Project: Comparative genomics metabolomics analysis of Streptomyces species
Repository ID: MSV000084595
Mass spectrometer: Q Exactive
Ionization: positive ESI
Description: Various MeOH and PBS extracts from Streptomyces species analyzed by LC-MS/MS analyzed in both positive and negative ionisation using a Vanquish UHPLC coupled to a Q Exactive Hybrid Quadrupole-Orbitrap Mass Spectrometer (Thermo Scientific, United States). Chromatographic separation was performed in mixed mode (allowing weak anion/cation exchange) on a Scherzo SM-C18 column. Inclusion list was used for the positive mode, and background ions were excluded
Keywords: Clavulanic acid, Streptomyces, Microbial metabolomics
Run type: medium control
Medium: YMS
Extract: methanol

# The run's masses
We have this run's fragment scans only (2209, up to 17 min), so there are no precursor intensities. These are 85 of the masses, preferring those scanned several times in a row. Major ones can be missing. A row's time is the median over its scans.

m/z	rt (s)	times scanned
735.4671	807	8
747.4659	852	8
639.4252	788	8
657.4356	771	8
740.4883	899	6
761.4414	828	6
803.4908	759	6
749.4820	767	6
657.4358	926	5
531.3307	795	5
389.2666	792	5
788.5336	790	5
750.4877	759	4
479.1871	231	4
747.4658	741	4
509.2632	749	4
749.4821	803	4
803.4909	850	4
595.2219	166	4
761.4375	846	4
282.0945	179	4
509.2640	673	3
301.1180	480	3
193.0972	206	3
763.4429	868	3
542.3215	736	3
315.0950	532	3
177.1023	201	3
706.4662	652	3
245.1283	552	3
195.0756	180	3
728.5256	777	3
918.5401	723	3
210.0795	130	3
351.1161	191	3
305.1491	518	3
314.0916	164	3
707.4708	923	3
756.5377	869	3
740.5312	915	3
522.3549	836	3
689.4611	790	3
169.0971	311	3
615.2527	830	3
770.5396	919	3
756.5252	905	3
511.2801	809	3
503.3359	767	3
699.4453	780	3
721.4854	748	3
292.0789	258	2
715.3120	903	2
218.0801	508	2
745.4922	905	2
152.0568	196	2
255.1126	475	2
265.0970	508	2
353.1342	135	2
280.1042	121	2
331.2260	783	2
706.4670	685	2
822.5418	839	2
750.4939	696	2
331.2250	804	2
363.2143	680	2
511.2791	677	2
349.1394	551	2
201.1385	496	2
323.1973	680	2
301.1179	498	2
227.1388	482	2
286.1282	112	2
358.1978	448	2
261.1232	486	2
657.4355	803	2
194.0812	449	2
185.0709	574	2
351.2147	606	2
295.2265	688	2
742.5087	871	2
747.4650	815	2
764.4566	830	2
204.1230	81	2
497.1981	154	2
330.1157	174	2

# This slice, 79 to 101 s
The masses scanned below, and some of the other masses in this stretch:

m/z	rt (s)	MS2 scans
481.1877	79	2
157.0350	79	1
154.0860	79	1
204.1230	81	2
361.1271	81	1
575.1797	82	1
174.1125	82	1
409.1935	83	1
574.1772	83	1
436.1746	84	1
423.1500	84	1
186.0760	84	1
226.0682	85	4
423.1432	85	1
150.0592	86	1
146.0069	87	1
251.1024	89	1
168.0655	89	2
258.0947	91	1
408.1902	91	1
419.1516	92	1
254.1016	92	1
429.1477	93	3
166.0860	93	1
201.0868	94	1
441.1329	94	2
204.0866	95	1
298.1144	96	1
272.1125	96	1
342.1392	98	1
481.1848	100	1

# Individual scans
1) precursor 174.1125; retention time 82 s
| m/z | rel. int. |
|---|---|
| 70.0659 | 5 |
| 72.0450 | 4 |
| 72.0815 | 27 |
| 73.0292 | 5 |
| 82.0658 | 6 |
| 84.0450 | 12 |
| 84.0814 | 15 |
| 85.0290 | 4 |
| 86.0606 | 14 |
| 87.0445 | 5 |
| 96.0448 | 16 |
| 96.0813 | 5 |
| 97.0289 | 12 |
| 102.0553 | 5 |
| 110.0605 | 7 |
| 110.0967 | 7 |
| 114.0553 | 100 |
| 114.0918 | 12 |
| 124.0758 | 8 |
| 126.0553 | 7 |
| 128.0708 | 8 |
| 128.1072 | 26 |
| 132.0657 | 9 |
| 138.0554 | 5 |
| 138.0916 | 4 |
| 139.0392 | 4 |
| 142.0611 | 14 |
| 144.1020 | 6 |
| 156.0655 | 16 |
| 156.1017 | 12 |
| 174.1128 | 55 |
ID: Ion C8H16NO3+, likely [M+H]+ of C8H15NO3; structure open.
Peaks:
- 174.1128 = precursor
- 156.1017 = C8H14NO2+ (loss of H2O)
- 144.1020 = C7H14NO2+ (loss of CH2O)
- 138.0916 = C8H12NO+ (loss of 2 H2O)
- 132.0657 = C5H10NO3+ (loss of C3H6)
- 128.1072 = C7H14NO+ (loss of CH2O2)
- 128.0708 = C6H10NO2+ (loss of C2H6O)
- 126.0553 = C6H8NO2+
- 124.0758 = C7H10NO+
- 114.0918 = C6H12NO+ (loss of C2H4O2)
- 114.0553 = C5H8NO2+ (loss of C3H8O)
- 110.0967 = C7H12N+ (loss of CH2O2 + H2O)
- 110.0605 = C6H8NO+
- 102.0553 = C4H8NO2+ (loss of C4H8O)
- 97.0289 = C5H5O2+
- 96.0813 = C6H10N+ (loss of C2H6O3)
- 96.0448 = C5H6NO+
- 87.0445 = C4H7O2+ (loss of C4H9NO)
- 86.0606 = C4H8NO+ (loss of C4H8O2)
- 85.0290 = C4H5O2+ (loss of C4H11NO)
- 84.0814 = C5H10N+ (loss of C3H6O3)
- 84.0450 = C4H6NO+ (loss of C4H10O2)
- 82.0658 = C5H8N+ (loss of C3H8O3)
- 73.0292 = C3H5O2+ (loss of C5H11NO)
- 72.0815 = C4H10N+ (loss of C4H6O3)
- 72.0450 = C3H6NO+ (loss of C5H10O2)
- 70.0659 = C4H8N+ (loss of C4H8O3)

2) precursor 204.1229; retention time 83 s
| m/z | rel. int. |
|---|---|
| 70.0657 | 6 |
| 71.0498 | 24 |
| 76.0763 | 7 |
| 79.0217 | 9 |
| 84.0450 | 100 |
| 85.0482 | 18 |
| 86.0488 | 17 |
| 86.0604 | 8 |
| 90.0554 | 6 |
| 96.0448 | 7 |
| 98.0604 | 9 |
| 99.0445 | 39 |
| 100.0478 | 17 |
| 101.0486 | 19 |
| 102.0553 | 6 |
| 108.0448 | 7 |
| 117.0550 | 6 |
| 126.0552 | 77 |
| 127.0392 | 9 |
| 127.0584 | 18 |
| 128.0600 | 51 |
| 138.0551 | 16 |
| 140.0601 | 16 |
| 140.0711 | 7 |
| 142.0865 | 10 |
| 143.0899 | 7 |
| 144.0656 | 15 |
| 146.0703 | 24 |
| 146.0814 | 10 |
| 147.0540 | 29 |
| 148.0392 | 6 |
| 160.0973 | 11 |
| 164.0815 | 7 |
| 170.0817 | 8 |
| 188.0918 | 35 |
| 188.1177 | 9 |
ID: The ion is C9H18NO4+.
Peaks:
- 188.0918 = C8H14NO4+ (loss of CH4)
- 170.0817 = C8H12NO3+
- 160.0973 = C7H14NO3+ (loss of C2H4O)
- 146.0814 = C6H12NO3+ (loss of C3H6O)
- 144.0656 = C6H10NO3+ (loss of C3H8O)
- 142.0865 = C7H12NO2+ (loss of C2H6O2)
- 140.0711 = C7H10NO2+
- 138.0551 = C7H8NO2+
- 127.0392 = C6H7O3+
- 126.0552 = C6H8NO2+
- 117.0550 = C5H9O3+ (loss of C4H9NO)
- 108.0448 = C6H6NO+
- 102.0553 = C4H8NO2+ (loss of C5H10O2)
- 99.0445 = C5H7O2+ (loss of C4H11NO2)
- 98.0604 = C5H8NO+ (loss of C4H10O3)
- 96.0448 = C5H6NO+
- 90.0554 = C3H8NO2+ (loss of C6H10O2)
- 86.0604 = C4H8NO+ (loss of C5H10O3)
- 84.0450 = C4H6NO+ (loss of C5H12O3)
- 76.0763 = C3H10NO+ (loss of C6H8O3)
- 71.0498 = C4H7O+ (loss of C5H11NO3)
- 70.0657 = C4H8N+ (loss of C5H10O4)

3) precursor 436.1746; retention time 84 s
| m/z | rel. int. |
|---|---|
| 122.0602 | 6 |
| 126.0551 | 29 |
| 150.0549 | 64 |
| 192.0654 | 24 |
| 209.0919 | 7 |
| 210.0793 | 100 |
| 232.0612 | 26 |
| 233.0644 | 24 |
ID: Low-mass fragments fit 126.0551 C6H8NO2+, 122.0602 C7H8NO+. Ranked ion formulas (unconfirmed): C17H30N3O8S+, score 0.30. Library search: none.

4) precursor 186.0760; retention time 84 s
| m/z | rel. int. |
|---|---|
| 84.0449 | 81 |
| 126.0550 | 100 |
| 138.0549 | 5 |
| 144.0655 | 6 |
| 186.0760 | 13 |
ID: The ion is C8H12NO4+.
Possible structures (probability):
- CC(=O)NC1C2OCC(O2)C(O)C1O as [M+H-H2O]+ (6%)
- N-acetylglucosamine, CC(=O)NC1C(O)OC(CO)C(O)C1O as [M+H-2H2O]+ (5%)
- CC(=O)NC1=CC(O)C(CO)OC1O as [M+H-H2O]+ (3%)
- other (86%)
Peaks:
- 186.0760 = precursor
- 144.0655 = C6H10NO3+ (loss of C2H2O)
- 138.0549 = C7H8NO2+ (loss of CH4O2)
- 126.0550 = C6H8NO2+ (loss of C2H4O2)
- 84.0449 = C4H6NO+ (loss of C4H6O3)

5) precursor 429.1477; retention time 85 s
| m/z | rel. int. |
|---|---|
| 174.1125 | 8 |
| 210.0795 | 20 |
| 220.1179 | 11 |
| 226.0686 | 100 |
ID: Precursor loses C8H13NO5 to 226.0686. Ranked ion formulas (unconfirmed): C22H25N2O5S+, score 0.79; C16H26N2NaO10+, score 0.12. Top candidate: [M+H]+ of C22H24N2O5S. Under C22H25N2O5S+: peaks explained: 226.0686 C14H12NS+, 220.1179 C9H18NO5+, 210.0795 C7H16NO4S+, 174.1125 C8H16NO3+. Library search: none.

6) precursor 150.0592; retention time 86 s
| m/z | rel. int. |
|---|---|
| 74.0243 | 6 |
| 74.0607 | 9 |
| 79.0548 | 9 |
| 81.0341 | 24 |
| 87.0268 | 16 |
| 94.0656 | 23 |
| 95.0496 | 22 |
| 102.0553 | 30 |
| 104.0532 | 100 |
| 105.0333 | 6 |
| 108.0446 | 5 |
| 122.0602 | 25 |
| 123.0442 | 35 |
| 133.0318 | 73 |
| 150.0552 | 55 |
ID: Precursor loses NH3 to 133.0318, CH2O2 to 104.0532, CH4S to 102.0553. Low-mass fragments fit 102.0553 C4H8NO2+. No confident formula. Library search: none.

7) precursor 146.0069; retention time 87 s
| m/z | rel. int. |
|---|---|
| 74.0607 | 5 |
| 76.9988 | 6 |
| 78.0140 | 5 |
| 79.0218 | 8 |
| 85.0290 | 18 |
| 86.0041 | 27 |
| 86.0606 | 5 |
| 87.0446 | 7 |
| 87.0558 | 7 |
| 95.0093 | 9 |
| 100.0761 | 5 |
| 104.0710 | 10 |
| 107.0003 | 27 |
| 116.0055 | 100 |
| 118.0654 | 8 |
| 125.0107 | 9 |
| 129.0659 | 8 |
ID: No confident formula. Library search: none.

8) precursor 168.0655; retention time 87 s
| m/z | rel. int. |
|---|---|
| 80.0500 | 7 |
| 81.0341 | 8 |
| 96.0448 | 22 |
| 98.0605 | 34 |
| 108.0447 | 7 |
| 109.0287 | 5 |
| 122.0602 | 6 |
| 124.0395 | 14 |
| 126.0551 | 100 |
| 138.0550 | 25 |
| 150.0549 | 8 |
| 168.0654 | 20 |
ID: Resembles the [M+H-2H2O]+ spectrum of N-acetylglucosamine (CC(=O)NC1C(O)OC(CO)C(O)C1O, m/z 186.0761); the precursor differs by -H2O. That gives C8H10NO3+. The link is tentative.
Peaks:
- 168.0654 = precursor
- 150.0549 = C8H8NO2+ (loss of H2O)
- 138.0550 = C7H8NO2+ (loss of CH2O)
- 126.0551 = C6H8NO2+ (loss of C2H2O)
- 109.0287 = C6H5O2+ (loss of C2H5NO)
- 108.0447 = C6H6NO+ (loss of C2H4O2)
- 98.0605 = C5H8NO+ (loss of C3H2O2)
- 96.0448 = C5H6NO+ (loss of C3H4O2)
- 81.0341 = C5H5O+ (loss of C3H5NO2)
- 80.0500 = C5H6N+ (loss of C3H4O3)

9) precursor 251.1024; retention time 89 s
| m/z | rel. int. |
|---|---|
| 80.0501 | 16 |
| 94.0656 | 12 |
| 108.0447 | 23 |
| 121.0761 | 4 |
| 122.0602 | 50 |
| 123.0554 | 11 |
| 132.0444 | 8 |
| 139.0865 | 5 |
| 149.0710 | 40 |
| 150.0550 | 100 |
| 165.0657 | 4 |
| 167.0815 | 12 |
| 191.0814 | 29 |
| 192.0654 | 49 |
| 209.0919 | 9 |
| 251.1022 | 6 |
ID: Ion C12H15N2O4+, likely [M+H]+ of C12H14N2O4; structure open.
Peaks:
- 251.1022 = precursor
- 209.0919 = C10H13N2O3+ (loss of C2H2O)
- 192.0654 = C10H10NO3+ (loss of C2H5NO)
- 191.0814 = C10H11N2O2+ (loss of C2H4O2)
- 167.0815 = C8H11N2O2+ (loss of C4H4O2)
- 165.0657 = C8H9N2O2+ (loss of C4H6O2)
- 150.0550 = C8H8NO2+ (loss of C4H7NO2)
- 149.0710 = C8H9N2O+ (loss of C4H6O3)
- 139.0865 = C7H11N2O+ (loss of C5H4O3)
- 132.0444 = C8H6NO+ (loss of C4H9NO3)
- 123.0554 = C6H7N2O+ (loss of C6H8O3)
- 122.0602 = C7H8NO+ (loss of C5H7NO3)
- 121.0761 = C7H9N2+ (loss of C5H6O4)
- 108.0447 = C6H6NO+ (loss of C6H9NO3)
- 94.0656 = C6H8N+ (loss of C6H7NO4)
- 80.0501 = C5H6N+ (loss of C7H9NO4)

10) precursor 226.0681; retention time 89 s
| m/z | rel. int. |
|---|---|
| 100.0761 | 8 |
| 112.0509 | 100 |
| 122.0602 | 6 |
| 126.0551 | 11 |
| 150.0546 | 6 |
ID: Low-mass fragments fit 126.0551 C6H8NO2+, 100.0761 C5H10NO+. No confident formula. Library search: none.

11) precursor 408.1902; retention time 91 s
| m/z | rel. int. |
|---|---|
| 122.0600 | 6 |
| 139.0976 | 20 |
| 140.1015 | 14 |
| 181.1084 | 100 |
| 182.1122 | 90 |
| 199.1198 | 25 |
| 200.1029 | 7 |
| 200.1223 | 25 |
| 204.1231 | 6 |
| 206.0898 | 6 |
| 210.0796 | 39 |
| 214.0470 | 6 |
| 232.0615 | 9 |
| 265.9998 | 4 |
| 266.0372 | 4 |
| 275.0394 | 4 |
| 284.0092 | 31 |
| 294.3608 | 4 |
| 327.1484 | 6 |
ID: Low-mass fragments fit 139.0976 C6H11N4+, 122.0600 C7H8NO+. No confident formula. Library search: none.

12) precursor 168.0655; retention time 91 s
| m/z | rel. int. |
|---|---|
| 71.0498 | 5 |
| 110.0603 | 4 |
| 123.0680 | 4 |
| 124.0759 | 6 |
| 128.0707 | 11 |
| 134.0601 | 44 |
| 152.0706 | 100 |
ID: The ion is C8H10NO3+. Possibly formed in the source.

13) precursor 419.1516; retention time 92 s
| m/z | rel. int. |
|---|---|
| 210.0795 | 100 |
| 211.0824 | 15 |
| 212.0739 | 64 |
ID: The ion is C14H31N2O8S2+. Class: Oxazinanes.
Peaks:
- 212.0739 = C10H14NO2S+
- 210.0795 = C7H16NO4S+

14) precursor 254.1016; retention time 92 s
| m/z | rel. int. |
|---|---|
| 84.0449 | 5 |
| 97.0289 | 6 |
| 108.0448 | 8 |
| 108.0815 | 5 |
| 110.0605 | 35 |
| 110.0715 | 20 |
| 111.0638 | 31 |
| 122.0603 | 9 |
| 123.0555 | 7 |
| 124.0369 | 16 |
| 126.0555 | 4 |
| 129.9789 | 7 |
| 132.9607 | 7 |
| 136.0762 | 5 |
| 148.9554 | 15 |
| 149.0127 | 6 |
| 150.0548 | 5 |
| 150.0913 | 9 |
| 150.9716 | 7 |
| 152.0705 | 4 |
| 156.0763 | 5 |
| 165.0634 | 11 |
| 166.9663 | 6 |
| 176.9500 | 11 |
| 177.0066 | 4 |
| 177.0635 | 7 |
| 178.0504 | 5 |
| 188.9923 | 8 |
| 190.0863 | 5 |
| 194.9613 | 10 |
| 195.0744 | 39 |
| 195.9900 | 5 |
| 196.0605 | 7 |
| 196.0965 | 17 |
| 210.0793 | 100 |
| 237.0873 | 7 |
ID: Low-mass fragments fit 150.0913 C9H12NO+, 150.0548 C8H8NO2+, 136.0762 C8H10NO+, 123.0555 C6H7N2O+, 122.0603 C7H8NO+, 110.0715 C5H8N3+, 110.0605 C6H8NO+, 108.0448 C6H6NO+, 97.0289 C5H5O2+. No confident formula. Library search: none.

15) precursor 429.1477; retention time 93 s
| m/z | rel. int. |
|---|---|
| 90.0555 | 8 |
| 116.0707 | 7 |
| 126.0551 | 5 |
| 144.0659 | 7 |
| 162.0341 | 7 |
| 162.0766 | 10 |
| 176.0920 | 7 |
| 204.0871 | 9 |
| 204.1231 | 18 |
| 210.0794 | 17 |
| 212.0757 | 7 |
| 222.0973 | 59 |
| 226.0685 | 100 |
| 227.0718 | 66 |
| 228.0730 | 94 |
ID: Precursor loses C8H13NO5 to 226.0685. Low-mass fragments fit 162.0766 C6H12NO4+, 144.0659 C6H10NO3+, 126.0551 C6H8NO2+, 116.0707 C5H10NO2+, 90.0555 C3H8NO2+. No confident formula. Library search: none.

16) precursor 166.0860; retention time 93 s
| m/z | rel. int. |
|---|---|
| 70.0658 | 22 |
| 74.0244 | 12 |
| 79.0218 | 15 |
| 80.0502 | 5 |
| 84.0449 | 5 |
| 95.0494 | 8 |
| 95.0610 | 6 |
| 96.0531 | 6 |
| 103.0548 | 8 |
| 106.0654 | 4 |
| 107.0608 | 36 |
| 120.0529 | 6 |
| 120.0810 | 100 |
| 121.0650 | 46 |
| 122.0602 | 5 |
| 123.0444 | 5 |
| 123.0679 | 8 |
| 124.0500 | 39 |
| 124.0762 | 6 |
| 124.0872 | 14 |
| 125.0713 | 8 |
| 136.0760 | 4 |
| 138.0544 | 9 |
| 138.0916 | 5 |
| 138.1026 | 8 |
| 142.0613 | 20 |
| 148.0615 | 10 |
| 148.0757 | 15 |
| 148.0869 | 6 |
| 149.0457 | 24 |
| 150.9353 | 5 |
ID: Ion C9H12NO2+, likely [M+H]+ of C9H11NO2; structure open.
Peaks:
- 148.0757 = C9H10NO+ (loss of H2O)
- 138.0916 = C8H12NO+ (loss of CO)
- 138.0544 = C7H8NO2+ (loss of C2H4)
- 136.0760 = C8H10NO+ (loss of CH2O)
- 124.0762 = C7H10NO+ (loss of C2H2O)
- 123.0444 = C7H7O2+ (loss of C2H5N)
- 122.0602 = C7H8NO+ (loss of C2H4O)
- 121.0650 = C8H9O+ (loss of CH3NO)
- 120.0810 = C8H10N+ (loss of CH2O2)
- 106.0654 = C7H8N+ (loss of C2H4O2)
- 103.0548 = C8H7+ (loss of CH5NO2)
- 95.0494 = C6H7O+ (loss of C3H5NO)
- 84.0449 = C4H6NO+ (loss of C5H6O)
- 80.0502 = C5H6N+ (loss of C4H6O2)
- 74.0244 = C2H4NO2+ (loss of C7H8)
- 70.0658 = C4H8N+ (loss of C5H4O2)

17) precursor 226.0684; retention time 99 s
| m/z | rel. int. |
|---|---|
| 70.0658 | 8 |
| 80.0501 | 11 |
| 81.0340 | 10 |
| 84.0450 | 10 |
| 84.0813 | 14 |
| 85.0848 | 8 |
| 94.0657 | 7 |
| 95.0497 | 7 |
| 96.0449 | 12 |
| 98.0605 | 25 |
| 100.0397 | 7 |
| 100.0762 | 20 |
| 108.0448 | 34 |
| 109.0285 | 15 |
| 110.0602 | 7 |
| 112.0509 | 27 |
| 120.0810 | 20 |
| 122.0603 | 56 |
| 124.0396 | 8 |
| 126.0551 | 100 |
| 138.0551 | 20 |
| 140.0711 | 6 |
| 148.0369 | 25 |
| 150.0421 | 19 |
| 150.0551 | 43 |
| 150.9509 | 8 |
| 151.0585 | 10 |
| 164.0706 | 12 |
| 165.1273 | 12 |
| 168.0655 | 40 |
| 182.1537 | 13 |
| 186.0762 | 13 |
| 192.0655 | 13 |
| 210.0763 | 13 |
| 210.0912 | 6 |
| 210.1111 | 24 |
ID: The ion is C8H13NNaO5+. This ion alone may not settle the call.
Peaks:
- 186.0762 = C8H12NO4+ (loss of HNaO)
- 168.0655 = C8H10NO3+
- 150.0551 = C8H8NO2+
- 148.0369 = C6H7NNaO2+ (loss of C2H6O3)
- 140.0711 = C7H10NO2+ (loss of CH3NaO3)
- 138.0551 = C7H8NO2+
- 126.0551 = C6H8NO2+ (loss of C2H5NaO3)
- 124.0396 = C6H6NO2+
- 122.0603 = C7H8NO+
- 110.0602 = C6H8NO+ (loss of C2H5NaO4)
- 109.0285 = C6H5O2+
- 108.0448 = C6H6NO+
- 100.0762 = C5H10NO+ (loss of C3H3NaO4)
- 100.0397 = C4H6NO2+ (loss of C4H7NaO3)
- 98.0605 = C5H8NO+ (loss of C3H5NaO4)
- 96.0449 = C5H6NO+ (loss of C3H7NaO4)
- 95.0497 = C6H7O+ (loss of C2H6NNaO4)
- 94.0657 = C6H8N+ (loss of C2H5NaO5)
- 84.0813 = C5H10N+ (loss of C3H3NaO5)
- 84.0450 = C4H6NO+ (loss of C4H7NaO4)
- 81.0340 = C5H5O+ (loss of C3H8NNaO4)
- 80.0501 = C5H6N+ (loss of C3H7NaO5)
- 70.0658 = C4H8N+ (loss of C4H5NaO5)

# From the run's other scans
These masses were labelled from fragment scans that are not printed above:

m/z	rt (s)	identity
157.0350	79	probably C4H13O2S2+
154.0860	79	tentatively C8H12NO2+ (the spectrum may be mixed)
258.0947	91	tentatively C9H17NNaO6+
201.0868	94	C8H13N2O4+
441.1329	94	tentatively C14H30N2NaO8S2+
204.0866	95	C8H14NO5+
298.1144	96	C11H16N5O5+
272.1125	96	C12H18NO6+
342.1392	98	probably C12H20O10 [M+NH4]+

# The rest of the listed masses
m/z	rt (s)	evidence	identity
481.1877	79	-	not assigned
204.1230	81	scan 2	C9H18NO4+
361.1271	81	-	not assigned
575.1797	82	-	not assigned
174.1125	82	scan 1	probably C8H15NO3 [M+H]+
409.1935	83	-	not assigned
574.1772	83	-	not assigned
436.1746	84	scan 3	not assigned
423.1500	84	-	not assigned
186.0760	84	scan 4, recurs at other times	C8H12NO4+ (perhaps background, or a peak's tail)
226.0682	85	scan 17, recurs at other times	probably C8H13NNaO5+ (perhaps background, or a peak's tail)
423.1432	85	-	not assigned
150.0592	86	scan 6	not assigned
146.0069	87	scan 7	not assigned
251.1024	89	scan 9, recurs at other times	probably C12H14N2O4 [M+H]+ (perhaps background, or a peak's tail)
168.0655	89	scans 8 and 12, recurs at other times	C8H10NO3+ (perhaps background, or a peak's tail)
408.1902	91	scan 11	not assigned
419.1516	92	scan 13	C14H31N2O8S2+
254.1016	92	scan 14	not assigned
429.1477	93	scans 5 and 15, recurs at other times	not assigned (perhaps background, or a peak's tail)
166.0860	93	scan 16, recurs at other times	probably C9H11NO2 [M+H]+ (perhaps background, or a peak's tail)
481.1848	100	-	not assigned